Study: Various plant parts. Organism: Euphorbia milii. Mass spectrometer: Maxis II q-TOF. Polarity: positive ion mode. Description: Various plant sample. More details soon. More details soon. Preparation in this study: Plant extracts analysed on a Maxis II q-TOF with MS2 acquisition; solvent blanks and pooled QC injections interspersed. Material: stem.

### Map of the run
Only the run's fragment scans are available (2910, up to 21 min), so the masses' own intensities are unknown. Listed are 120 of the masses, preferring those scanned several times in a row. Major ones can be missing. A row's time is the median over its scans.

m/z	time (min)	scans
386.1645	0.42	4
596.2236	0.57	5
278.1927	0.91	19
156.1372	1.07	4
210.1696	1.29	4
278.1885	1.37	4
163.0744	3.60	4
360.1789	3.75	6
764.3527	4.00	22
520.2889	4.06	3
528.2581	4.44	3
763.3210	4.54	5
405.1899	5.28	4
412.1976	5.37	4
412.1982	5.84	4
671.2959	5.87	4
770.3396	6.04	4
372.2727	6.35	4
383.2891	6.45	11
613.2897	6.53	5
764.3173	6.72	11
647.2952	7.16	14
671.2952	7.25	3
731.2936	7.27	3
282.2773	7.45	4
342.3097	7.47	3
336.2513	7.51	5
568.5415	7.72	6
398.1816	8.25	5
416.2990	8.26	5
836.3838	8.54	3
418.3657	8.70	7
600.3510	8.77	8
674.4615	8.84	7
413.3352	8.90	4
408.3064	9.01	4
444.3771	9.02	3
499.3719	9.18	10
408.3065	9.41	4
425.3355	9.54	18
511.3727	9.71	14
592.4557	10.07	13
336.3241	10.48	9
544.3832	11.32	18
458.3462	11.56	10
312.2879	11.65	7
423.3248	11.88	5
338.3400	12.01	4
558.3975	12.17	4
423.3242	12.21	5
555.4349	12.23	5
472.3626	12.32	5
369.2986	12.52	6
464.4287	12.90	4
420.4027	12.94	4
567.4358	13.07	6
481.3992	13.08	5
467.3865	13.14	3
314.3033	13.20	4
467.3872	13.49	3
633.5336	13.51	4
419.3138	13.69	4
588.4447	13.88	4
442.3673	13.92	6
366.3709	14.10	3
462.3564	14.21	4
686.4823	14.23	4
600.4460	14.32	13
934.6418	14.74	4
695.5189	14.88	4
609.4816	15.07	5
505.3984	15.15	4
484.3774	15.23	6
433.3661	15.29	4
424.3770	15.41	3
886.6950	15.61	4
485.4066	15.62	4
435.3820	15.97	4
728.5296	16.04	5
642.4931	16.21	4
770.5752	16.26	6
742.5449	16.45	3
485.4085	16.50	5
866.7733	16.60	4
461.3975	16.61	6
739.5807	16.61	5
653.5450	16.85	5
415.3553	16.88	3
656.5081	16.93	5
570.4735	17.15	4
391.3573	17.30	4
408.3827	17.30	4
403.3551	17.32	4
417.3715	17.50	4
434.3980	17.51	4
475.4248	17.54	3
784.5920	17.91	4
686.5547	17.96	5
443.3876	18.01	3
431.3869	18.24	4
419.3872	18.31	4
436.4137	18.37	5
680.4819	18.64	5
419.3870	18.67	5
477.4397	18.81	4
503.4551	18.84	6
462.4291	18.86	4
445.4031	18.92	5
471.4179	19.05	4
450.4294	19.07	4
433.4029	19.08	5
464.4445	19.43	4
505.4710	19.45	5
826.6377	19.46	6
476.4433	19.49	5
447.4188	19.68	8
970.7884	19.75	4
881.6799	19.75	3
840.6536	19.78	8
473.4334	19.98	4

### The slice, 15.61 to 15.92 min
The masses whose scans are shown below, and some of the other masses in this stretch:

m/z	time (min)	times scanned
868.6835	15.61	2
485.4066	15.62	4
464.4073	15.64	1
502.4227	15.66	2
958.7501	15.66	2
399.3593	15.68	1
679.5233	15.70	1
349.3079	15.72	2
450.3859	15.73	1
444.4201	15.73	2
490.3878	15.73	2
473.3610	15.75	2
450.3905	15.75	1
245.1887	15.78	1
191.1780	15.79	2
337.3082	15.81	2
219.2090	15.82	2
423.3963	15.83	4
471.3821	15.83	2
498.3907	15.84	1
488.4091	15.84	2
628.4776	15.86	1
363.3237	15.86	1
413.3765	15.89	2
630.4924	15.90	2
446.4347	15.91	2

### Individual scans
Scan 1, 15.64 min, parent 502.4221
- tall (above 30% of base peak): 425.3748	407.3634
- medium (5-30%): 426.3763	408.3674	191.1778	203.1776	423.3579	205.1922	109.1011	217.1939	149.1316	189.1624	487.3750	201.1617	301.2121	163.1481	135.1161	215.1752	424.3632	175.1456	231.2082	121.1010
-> C32H56NO3+; most likely C32H52O3 as [M+NH4]+. No structure assigned. (p = 0.96).
Fragment ions: 109.1011 C8H13+; 121.1010 C9H13+; 135.1161 C10H15+; 149.1316 C11H17+; 163.1481 C12H19+; 189.1624 C14H21+; 191.1778 C14H23+; 201.1617 C15H21+; 203.1776 C15H23+; 217.1939 C16H25+; 231.2082 C17H27+; 301.2121 C20H29O2+; 407.3634 C30H47+; 423.3579 C30H47O+; 425.3748 C30H49O+ loss of C2H7NO2

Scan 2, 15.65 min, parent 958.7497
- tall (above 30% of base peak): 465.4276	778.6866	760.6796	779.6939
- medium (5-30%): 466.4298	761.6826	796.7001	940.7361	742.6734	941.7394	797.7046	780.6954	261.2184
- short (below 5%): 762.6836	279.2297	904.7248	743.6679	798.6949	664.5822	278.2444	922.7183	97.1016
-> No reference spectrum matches. No formula scored well. Neutral losses: H2O to 940.7361, C6H10O5 to 796.7001, C6H12O6 to 778.6866.

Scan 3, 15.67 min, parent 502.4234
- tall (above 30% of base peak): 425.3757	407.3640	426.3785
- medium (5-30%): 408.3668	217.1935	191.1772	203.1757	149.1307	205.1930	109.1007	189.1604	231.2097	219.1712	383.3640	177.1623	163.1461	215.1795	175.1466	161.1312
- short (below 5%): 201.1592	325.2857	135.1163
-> C32H56NO3+; most likely C32H52O3 as [M+NH4]+. No structure assigned. (p = 0.96).
Fragment ions: 109.1007 C8H13+; 135.1163 C10H15+; 149.1307 C11H17+; 161.1312 C12H17+; 163.1461 C12H19+; 175.1466 C13H19+; 177.1623 C13H21+; 191.1772 C14H23+; 205.1930 C15H25+; 215.1795 C16H23+; 217.1935 C16H25+; 231.2097 C17H27+; 325.2857 C24H37+ loss of C8H19NO3; 383.3640 C28H47+ loss of C4H9NO3; 407.3640 C30H47+; 425.3757 C30H49O+ loss of C2H7NO2

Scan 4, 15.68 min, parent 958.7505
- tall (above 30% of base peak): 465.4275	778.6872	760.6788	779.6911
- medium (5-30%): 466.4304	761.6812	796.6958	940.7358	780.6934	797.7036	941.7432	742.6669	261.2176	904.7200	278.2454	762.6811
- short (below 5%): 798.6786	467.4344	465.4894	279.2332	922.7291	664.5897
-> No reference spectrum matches. No formula scored well. Neutral losses: H2O to 940.7358, C6H10O5 to 796.6958, C6H12O6 to 778.6872.

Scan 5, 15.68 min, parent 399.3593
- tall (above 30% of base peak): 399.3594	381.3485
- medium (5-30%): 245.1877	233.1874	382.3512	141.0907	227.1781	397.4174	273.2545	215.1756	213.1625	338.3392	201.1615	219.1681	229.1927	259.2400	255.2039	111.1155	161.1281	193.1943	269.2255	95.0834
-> Best ion formula, uncertain: C28H47O+. (p = 0.87). Class: Steroids and steroid derivatives.
Candidates for C28H46O [M+H]+, with the chance of each: fecosterol, C=C(CCC(C)C1CCC2C3=C(CCC21C)C1(C)CCC(O)CC1CC3)C(C)C: 11%; 4alpha-methylzymosterol, CC(C)=CCCC(C)C1CCC2C3=C(CCC21C)C1(C)CCC(O)C(C)C1CC3: 10%; Dihydrotachysterol, CC1CCC(O)CC1=CC=C1CCCC2(C)C1CCC2C(C)C=CC(C)C(C)C: 7%; episterol, C=C(CCC(C)C1CCC2C3=CCC4CC(O)CCC4(C)C3CCC21C)C(C)C: 7%; ergosta-5,7-dien-3betabeta-ol, CC(C)C(C)CCC(C)C1CCC2C3=CC=C4CC(O)CCC4(C)C3CCC21C: 5%; not listed: 60%
Fragment ions: 111.1155 C8H15+; 193.1943 C14H25+; 201.1615 C15H21+ loss of C13H26O; 213.1625 C16H21+ loss of C12H26O; 227.1781 C17H23+ loss of C11H24O; 229.1927 C17H25+ loss of C11H22O; 233.1874 C16H25O+ loss of C12H22; 245.1877 C17H25O+ loss of C11H22; 259.2400 C19H31+ loss of C9H16O; 269.2255 C20H29+ loss of C8H18O; 273.2545 C20H33+ loss of C8H14O; 381.3485 C28H45+ loss of H2O; 399.3594 C28H47O+ precursor

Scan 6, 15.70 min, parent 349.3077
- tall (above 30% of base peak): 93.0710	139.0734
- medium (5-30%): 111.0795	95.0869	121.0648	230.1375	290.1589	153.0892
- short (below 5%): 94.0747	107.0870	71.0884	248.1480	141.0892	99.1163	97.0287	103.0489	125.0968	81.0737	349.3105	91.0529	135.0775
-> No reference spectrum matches. Tentative formulas, best first: C23H41O2+, score 0.46. Fragments with one fitting formula: 95.0869 C7H11+, 93.0710 C7H9+.

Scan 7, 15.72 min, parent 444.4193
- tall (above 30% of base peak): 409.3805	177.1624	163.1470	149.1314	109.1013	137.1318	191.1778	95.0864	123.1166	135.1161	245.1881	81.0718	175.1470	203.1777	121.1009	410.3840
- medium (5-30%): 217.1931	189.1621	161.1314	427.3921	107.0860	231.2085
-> C30H54NO+; most likely C30H50O as [M+NH4]+. No structure assigned. (p = 0.87). Class: Prenol lipids.
Fragment ions: 95.0864 C7H11+; 107.0860 C8H11+; 109.1013 C8H13+; 121.1009 C9H13+; 123.1166 C9H15+; 135.1161 C10H15+; 137.1318 C10H17+; 149.1314 C11H17+; 161.1314 C12H17+; 163.1470 C12H19+; 175.1470 C13H19+; 177.1624 C13H21+; 189.1621 C14H21+; 191.1778 C14H23+; 203.1777 C15H23+; 217.1931 C16H25+; 231.2085 C17H27+; 245.1881 C17H25O+ loss of C13H29N; 409.3805 C30H49+ loss of H2O + NH3; 427.3921 C30H51O+ loss of NH3

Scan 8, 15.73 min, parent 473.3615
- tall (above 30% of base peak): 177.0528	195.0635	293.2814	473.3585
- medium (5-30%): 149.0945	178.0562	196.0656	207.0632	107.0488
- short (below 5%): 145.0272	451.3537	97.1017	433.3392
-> C30H49O4+; most likely C30H48O4 as [M+H]+. No structure assigned. (p = 0.76).
Candidates for C30H48O4 [M+H]+, with the chance of each: COc1cc(C=CC(=O)OCC=C(C)CCCC(C)CCCC(C)CCCC(C)C)ccc1O (in silico): 16%; CCCCCCCCC=CCCCCCCCCCCOC(=O)C=Cc1ccc(O)c(OC)c1: 16%; not listed: 68%
Fragment ions: 107.0488 C7H7O+; 145.0272 C9H5O2+; 149.0945 C10H13O+; 177.0528 C10H9O3+; 195.0635 C10H11O4+; 207.0632 C11H11O4+; 293.2814 C20H37O+ loss of C10H12O3; 473.3585 C30H49O4+ precursor

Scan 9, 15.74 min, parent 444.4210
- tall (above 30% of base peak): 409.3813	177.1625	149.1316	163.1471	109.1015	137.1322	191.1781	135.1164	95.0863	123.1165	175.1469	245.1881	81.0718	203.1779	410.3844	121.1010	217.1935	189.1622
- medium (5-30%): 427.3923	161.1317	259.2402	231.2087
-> C30H54NO+; most likely C30H50O as [M+NH4]+. No structure assigned. (p = 0.87). Class: Prenol lipids.
Fragment ions: 95.0863 C7H11+; 109.1015 C8H13+; 121.1010 C9H13+; 123.1165 C9H15+; 135.1164 C10H15+; 137.1322 C10H17+; 149.1316 C11H17+; 161.1317 C12H17+; 163.1471 C12H19+; 175.1469 C13H19+; 177.1625 C13H21+; 189.1622 C14H21+; 191.1781 C14H23+; 203.1779 C15H23+; 217.1935 C16H25+; 231.2087 C17H27+; 245.1881 C17H25O+ loss of C13H29N; 259.2402 C19H31+ loss of C11H23NO; 409.3813 C30H49+ loss of H2O + NH3; 427.3923 C30H51O+ loss of NH3

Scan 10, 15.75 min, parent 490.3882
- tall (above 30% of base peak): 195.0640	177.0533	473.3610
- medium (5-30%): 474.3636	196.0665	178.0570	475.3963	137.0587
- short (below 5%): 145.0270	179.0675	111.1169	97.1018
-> Elutes with scan 8, and together they fit one molecule, C30H48O4, as [M+H]+ there and [M+NH4]+ here. So this ion is probably C30H52NO4+.
Candidates for C30H48O4 [M+NH4]+, with the chance of each: COc1cc(C=CC(=O)OCC=C(C)CCCC(C)CCCC(C)CCCC(C)C)ccc1O (in silico): 13%; not listed: 87%
Fragment ions: 137.0587 C8H9O2+; 177.0533 C10H9O3+; 195.0640 C10H11O4+; 473.3610 C30H49O4+ loss of NH3

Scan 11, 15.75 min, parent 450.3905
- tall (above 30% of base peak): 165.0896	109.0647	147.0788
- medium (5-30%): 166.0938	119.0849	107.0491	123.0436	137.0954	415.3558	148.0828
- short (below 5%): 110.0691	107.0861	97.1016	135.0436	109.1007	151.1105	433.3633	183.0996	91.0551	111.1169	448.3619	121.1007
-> Best ion formula, uncertain: C28H52NO3+. This scan alone may not settle the call. (p = 0.59).
Fragment ions: 97.1016 C7H13+; 107.0491 C7H7O+; 107.0861 C8H11+; 109.0647 C7H9O+; 119.0849 C9H11+; 123.0436 C7H7O2+; 137.0954 C9H13O+; 147.0788 C10H11O+; 165.0896 C10H13O2+; 415.3558 C28H47O2+ loss of H2O + NH3

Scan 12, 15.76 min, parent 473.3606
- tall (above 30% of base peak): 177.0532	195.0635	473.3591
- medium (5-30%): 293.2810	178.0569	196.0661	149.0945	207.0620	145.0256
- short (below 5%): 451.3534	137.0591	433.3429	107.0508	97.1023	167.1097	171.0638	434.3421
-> C30H49O4+; most likely C30H48O4 as [M+H]+. No structure assigned. (p = 0.77).
Candidates for C30H48O4 [M+H]+, with the chance of each: COc1cc(C=CC(=O)OCC=C(C)CCCC(C)CCCC(C)CCCC(C)C)ccc1O (in silico): 16%; CCCCCCCCC=CCCCCCCCCCCOC(=O)C=Cc1ccc(O)c(OC)c1: 16%; not listed: 68%
Fragment ions: 137.0591 C8H9O2+; 149.0945 C10H13O+; 177.0532 C10H9O3+; 195.0635 C10H11O4+; 293.2810 C20H37O+ loss of C10H12O3; 473.3591 C30H49O4+ precursor

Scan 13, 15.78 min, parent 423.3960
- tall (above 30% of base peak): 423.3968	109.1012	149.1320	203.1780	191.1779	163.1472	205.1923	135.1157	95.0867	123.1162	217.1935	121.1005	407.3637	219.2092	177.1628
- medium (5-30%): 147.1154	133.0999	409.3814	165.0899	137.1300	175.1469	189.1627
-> Best ion formula, uncertain: C31H51+. (p = 0.81).
Fragment ions: 95.0867 C7H11+; 109.1012 C8H13+; 121.1005 C9H13+; 123.1162 C9H15+; 133.0999 C10H13+; 135.1157 C10H15+; 147.1154 C11H15+; 149.1320 C11H17+; 163.1472 C12H19+; 175.1469 C13H19+; 177.1628 C13H21+; 189.1627 C14H21+; 191.1779 C14H23+; 203.1780 C15H23+; 205.1923 C15H25+; 217.1935 C16H25+; 219.2092 C16H27+; 407.3637 C30H47+ loss of CH4; 409.3814 C30H49+ loss of CH2; 423.3968 C31H51+ precursor

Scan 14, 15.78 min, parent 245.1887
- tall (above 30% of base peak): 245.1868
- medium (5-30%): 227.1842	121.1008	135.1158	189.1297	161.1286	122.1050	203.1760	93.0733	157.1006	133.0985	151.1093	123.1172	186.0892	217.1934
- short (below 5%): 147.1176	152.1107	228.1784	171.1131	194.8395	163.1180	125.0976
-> Best ion formula, uncertain: C17H25O+.

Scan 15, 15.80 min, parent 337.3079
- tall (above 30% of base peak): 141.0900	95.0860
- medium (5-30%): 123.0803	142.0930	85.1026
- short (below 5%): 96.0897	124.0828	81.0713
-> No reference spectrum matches. Tentative formulas, best first: C22H41O2+, score 0.61. Assuming C22H41O2+: assigned product ions: 141.0900 C8H13O2+, 123.0803 C8H11O+, 95.0860 C7H11+, 85.1026 C6H13+.

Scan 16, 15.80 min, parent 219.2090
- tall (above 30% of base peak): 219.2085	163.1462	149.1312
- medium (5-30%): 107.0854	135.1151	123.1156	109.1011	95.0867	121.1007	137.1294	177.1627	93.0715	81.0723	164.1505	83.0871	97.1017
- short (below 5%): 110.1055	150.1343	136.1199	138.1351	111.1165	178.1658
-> Ion formula C16H27+; adduct and structure open. (p = 1.00).
Fragment ions: 83.0871 C6H11+ loss of C10H16; 93.0715 C7H9+ loss of C9H18; 95.0867 C7H11+ loss of C9H16; 97.1017 C7H13+ loss of C9H14; 107.0854 C8H11+ loss of C8H16; 109.1011 C8H13+ loss of C8H14; 111.1165 C8H15+ loss of C8H12; 121.1007 C9H13+ loss of C7H14; 123.1156 C9H15+ loss of C7H12; 135.1151 C10H15+ loss of C6H12; 149.1312 C11H17+ loss of C5H10; 163.1462 C12H19+ loss of C4H8; 177.1627 C13H21+ loss of C3H6; 219.2085 C16H27+ precursor

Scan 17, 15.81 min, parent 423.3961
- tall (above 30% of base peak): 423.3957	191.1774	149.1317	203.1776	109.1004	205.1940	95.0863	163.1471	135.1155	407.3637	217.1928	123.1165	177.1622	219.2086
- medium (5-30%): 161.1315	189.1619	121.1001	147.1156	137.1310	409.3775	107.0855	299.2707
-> Best ion formula, uncertain: C31H51+. (p = 0.81).
Fragment ions: 95.0863 C7H11+; 107.0855 C8H11+; 109.1004 C8H13+; 121.1001 C9H13+; 123.1165 C9H15+; 135.1155 C10H15+; 137.1310 C10H17+; 147.1156 C11H15+; 149.1317 C11H17+; 161.1315 C12H17+; 163.1471 C12H19+; 177.1622 C13H21+; 189.1619 C14H21+; 191.1774 C14H23+; 203.1776 C15H23+; 205.1940 C15H25+; 217.1928 C16H25+; 219.2086 C16H27+; 299.2707 C22H35+ loss of C9H16; 407.3637 C30H47+ loss of CH4; 409.3775 C30H49+ loss of CH2; 423.3957 C31H51+ precursor

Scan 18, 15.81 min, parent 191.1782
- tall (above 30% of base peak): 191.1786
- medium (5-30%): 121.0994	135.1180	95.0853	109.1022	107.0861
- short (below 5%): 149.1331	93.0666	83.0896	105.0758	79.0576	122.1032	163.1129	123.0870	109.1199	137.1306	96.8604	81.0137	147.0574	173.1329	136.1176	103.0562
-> Ion formula C14H23+; adduct and structure open. (p = 1.00).
Fragment ions: 95.0853 C7H11+ loss of C7H12; 107.0861 C8H11+ loss of C6H12; 109.1022 C8H13+ loss of C6H10; 121.0994 C9H13+ loss of C5H10; 135.1180 C10H15+ loss of C4H8; 137.1306 C10H17+ loss of C4H6; 149.1331 C11H17+ loss of C3H6; 191.1786 C14H23+ precursor

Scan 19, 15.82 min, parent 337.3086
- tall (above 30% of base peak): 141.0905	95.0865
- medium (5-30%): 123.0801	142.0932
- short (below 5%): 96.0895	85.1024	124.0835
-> Best ion formula, uncertain: C22H41O2+. Another ion of the same compound would help confirm this. (p = 0.57).
Fragment ions: 95.0865 C7H11+; 123.0801 C8H11O+; 141.0905 C8H13O2+ loss of C14H28

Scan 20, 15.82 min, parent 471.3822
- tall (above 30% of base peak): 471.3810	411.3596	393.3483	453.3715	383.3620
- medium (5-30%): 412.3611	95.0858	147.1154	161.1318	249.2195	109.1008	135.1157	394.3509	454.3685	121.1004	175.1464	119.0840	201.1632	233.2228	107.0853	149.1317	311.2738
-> Ion formula C31H51O3+; adduct and structure open. (p = 1.00).
Fragment ions: 95.0858 C7H11+; 107.0853 C8H11+; 109.1008 C8H13+; 119.0840 C9H11+; 121.1004 C9H13+; 135.1157 C10H15+; 147.1154 C11H15+; 149.1317 C11H17+; 161.1318 C12H17+; 175.1464 C13H19+; 201.1632 C15H21+; 249.2195 C17H29O+; 311.2738 C23H35+ loss of C8H16O3; 383.3620 C28H47+ loss of C3H4O3; 393.3483 C29H45+ loss of C2H6O3; 411.3596 C29H47O+ loss of C2H4O2; 453.3715 C31H49O2+ loss of H2O; 471.3810 C31H51O3+ precursor

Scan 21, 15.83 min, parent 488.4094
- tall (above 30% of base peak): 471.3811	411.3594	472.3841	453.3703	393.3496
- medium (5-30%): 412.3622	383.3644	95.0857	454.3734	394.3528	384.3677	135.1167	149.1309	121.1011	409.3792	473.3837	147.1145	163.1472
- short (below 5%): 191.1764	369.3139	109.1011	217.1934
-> C31H54NO3+; most likely C31H50O3 as [M+NH4]+. No structure assigned. (p = 0.85).
Fragment ions: 95.0857 C7H11+; 109.1011 C8H13+; 121.1011 C9H13+; 135.1167 C10H15+; 149.1309 C11H17+; 163.1472 C12H19+; 217.1934 C16H25+; 369.3139 C26H41O+ loss of C5H13NO2; 383.3644 C28H47+ loss of C3H7NO3; 393.3496 C29H45+; 409.3792 C30H49+ loss of CH5NO3; 411.3594 C29H47O+ loss of C2H7NO2; 453.3703 C31H49O2+ loss of H2O + NH3; 471.3811 C31H51O3+ loss of NH3

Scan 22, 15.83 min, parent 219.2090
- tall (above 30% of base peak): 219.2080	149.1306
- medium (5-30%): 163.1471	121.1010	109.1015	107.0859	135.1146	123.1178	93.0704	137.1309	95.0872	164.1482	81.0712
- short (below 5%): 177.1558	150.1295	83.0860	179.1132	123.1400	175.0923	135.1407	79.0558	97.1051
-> Ion formula C16H27+; adduct and structure open. (p = 0.92).
Fragment ions: 81.0712 C6H9+ loss of C10H18; 83.0860 C6H11+ loss of C10H16; 93.0704 C7H9+ loss of C9H18; 95.0872 C7H11+ loss of C9H16; 107.0859 C8H11+ loss of C8H16; 109.1015 C8H13+ loss of C8H14; 121.1010 C9H13+ loss of C7H14; 123.1178 C9H15+ loss of C7H12; 137.1309 C10H17+ loss of C6H10; 149.1306 C11H17+ loss of C5H10; 163.1471 C12H19+ loss of C4H8; 219.2080 C16H27+ precursor

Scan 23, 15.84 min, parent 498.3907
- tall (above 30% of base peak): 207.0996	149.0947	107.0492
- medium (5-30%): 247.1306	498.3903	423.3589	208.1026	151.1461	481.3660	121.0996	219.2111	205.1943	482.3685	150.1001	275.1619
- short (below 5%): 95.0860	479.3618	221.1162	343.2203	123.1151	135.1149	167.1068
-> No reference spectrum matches. Tentative formulas, best first: C27H52N3O5+, score 0.54. Assuming C27H52N3O5+: peaks explained: 481.3660 C27H49N2O5+, 423.3589 C25H47N2O3+, 275.1619 C12H23N2O5+, 221.1162 C13H17O3+, 219.2111 C16H27+, 205.1943 C15H25+, 151.1461 C11H19+, 121.0996 C9H13+, 107.0492 C7H7O+, 95.0860 C7H11+. Neutral losses: NH3 to 481.3660, C2H5NO2 to 423.3589.

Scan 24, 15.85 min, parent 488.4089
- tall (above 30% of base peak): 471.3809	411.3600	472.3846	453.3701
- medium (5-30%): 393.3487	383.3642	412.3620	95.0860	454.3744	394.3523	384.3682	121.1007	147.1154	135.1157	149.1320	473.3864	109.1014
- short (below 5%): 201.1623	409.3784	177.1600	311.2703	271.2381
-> C31H54NO3+; most likely C31H50O3 as [M+NH4]+. No structure assigned. (p = 0.85).
Fragment ions: 95.0860 C7H11+; 109.1014 C8H13+; 121.1007 C9H13+; 135.1157 C10H15+; 147.1154 C11H15+; 149.1320 C11H17+; 201.1623 C15H21+; 383.3642 C28H47+ loss of C3H7NO3; 393.3487 C29H45+; 409.3784 C30H49+ loss of CH5NO3; 411.3600 C29H47O+ loss of C2H7NO2; 453.3701 C31H49O2+ loss of H2O + NH3; 471.3809 C31H51O3+ loss of NH3

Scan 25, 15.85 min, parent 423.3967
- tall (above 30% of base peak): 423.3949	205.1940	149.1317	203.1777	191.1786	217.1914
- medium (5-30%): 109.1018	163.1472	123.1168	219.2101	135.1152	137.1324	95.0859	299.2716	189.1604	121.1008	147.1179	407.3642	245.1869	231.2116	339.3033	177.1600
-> Best ion formula, uncertain: C31H51+. This scan alone may not settle the call. (p = 0.80).
Fragment ions: 95.0859 C7H11+; 109.1018 C8H13+; 121.1008 C9H13+; 123.1168 C9H15+; 135.1152 C10H15+; 137.1324 C10H17+; 147.1179 C11H15+; 149.1317 C11H17+; 163.1472 C12H19+; 191.1786 C14H23+; 203.1777 C15H23+; 205.1940 C15H25+; 219.2101 C16H27+; 231.2116 C17H27+ loss of C14H24; 299.2716 C22H35+ loss of C9H16; 339.3033 C25H39+ loss of C6H12; 407.3642 C30H47+ loss of CH4; 423.3949 C31H51+ precursor

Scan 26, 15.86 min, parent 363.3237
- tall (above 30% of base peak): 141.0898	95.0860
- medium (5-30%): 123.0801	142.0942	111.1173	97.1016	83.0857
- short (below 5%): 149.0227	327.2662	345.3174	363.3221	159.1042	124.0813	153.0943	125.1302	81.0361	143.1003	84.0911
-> Best ion formula, uncertain: C24H43O2+. May be an in-source fragment. (p = 0.69).
Fragment ions: 83.0857 C6H11+; 95.0860 C7H11+; 97.1016 C7H13+; 111.1173 C8H15+; 123.0801 C8H11O+; 141.0898 C8H13O2+; 363.3221 C24H43O2+ precursor

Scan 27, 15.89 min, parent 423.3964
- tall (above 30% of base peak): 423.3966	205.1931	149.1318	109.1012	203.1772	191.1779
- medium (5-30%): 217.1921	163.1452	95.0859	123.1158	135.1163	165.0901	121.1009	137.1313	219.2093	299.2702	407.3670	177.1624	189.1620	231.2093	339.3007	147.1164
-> Best ion formula, uncertain: C31H51+. This scan alone may not settle the call. (p = 0.79).
Fragment ions: 95.0859 C7H11+; 109.1012 C8H13+; 121.1009 C9H13+; 123.1158 C9H15+; 135.1163 C10H15+; 137.1313 C10H17+; 147.1164 C11H15+; 149.1318 C11H17+; 177.1624 C13H21+; 189.1620 C14H21+; 191.1779 C14H23+; 203.1772 C15H23+; 205.1931 C15H25+; 217.1921 C16H25+; 219.2093 C16H27+; 231.2093 C17H27+ loss of C14H24; 299.2702 C22H35+ loss of C9H16; 339.3007 C25H39+ loss of C6H12; 407.3670 C30H47+ loss of CH4; 423.3966 C31H51+ precursor

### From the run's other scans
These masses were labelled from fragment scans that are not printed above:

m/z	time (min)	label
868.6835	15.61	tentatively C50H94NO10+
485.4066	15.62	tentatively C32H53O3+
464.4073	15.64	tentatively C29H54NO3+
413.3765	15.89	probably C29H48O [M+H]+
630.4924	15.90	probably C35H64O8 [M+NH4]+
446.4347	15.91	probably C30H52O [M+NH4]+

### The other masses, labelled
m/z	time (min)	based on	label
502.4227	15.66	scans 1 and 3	probably C32H52O3 [M+NH4]+
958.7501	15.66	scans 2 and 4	unknown
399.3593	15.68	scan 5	tentatively C28H47O+
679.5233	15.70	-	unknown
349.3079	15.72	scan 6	unknown
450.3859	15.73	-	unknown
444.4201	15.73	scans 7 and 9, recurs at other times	probably C30H50O [M+NH4]+ (perhaps background, or a peak's tail)
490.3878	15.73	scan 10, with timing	probably [M+NH4]+ of the molecule that gives 473.3610 (C30H48O4)
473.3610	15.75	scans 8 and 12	probably C30H48O4 [M+H]+
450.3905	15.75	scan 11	tentatively C28H52NO3+
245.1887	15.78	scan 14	tentatively C17H25O+
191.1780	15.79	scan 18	C14H23+
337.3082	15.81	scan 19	tentatively C22H41O2+
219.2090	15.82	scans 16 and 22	C16H27+
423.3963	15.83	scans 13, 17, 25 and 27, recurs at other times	tentatively C31H51+ (perhaps background, or a peak's tail)
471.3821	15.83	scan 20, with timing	probably [M+H]+ of the molecule that gives 488.4091 (C31H50O3)
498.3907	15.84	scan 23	unknown
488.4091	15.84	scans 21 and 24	probably C31H50O3 [M+NH4]+
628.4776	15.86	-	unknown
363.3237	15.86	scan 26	tentatively C24H43O2+

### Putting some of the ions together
- At 15.75 min, 2 masses probably come from one molecule, C30H48O4: 473.3610 [M+H]+ and 490.3878 [M+NH4]+.
- At 15.84 min, 2 masses probably come from one molecule, C31H50O3: 488.4091 [M+NH4]+ and 471.3821 [M+H]+.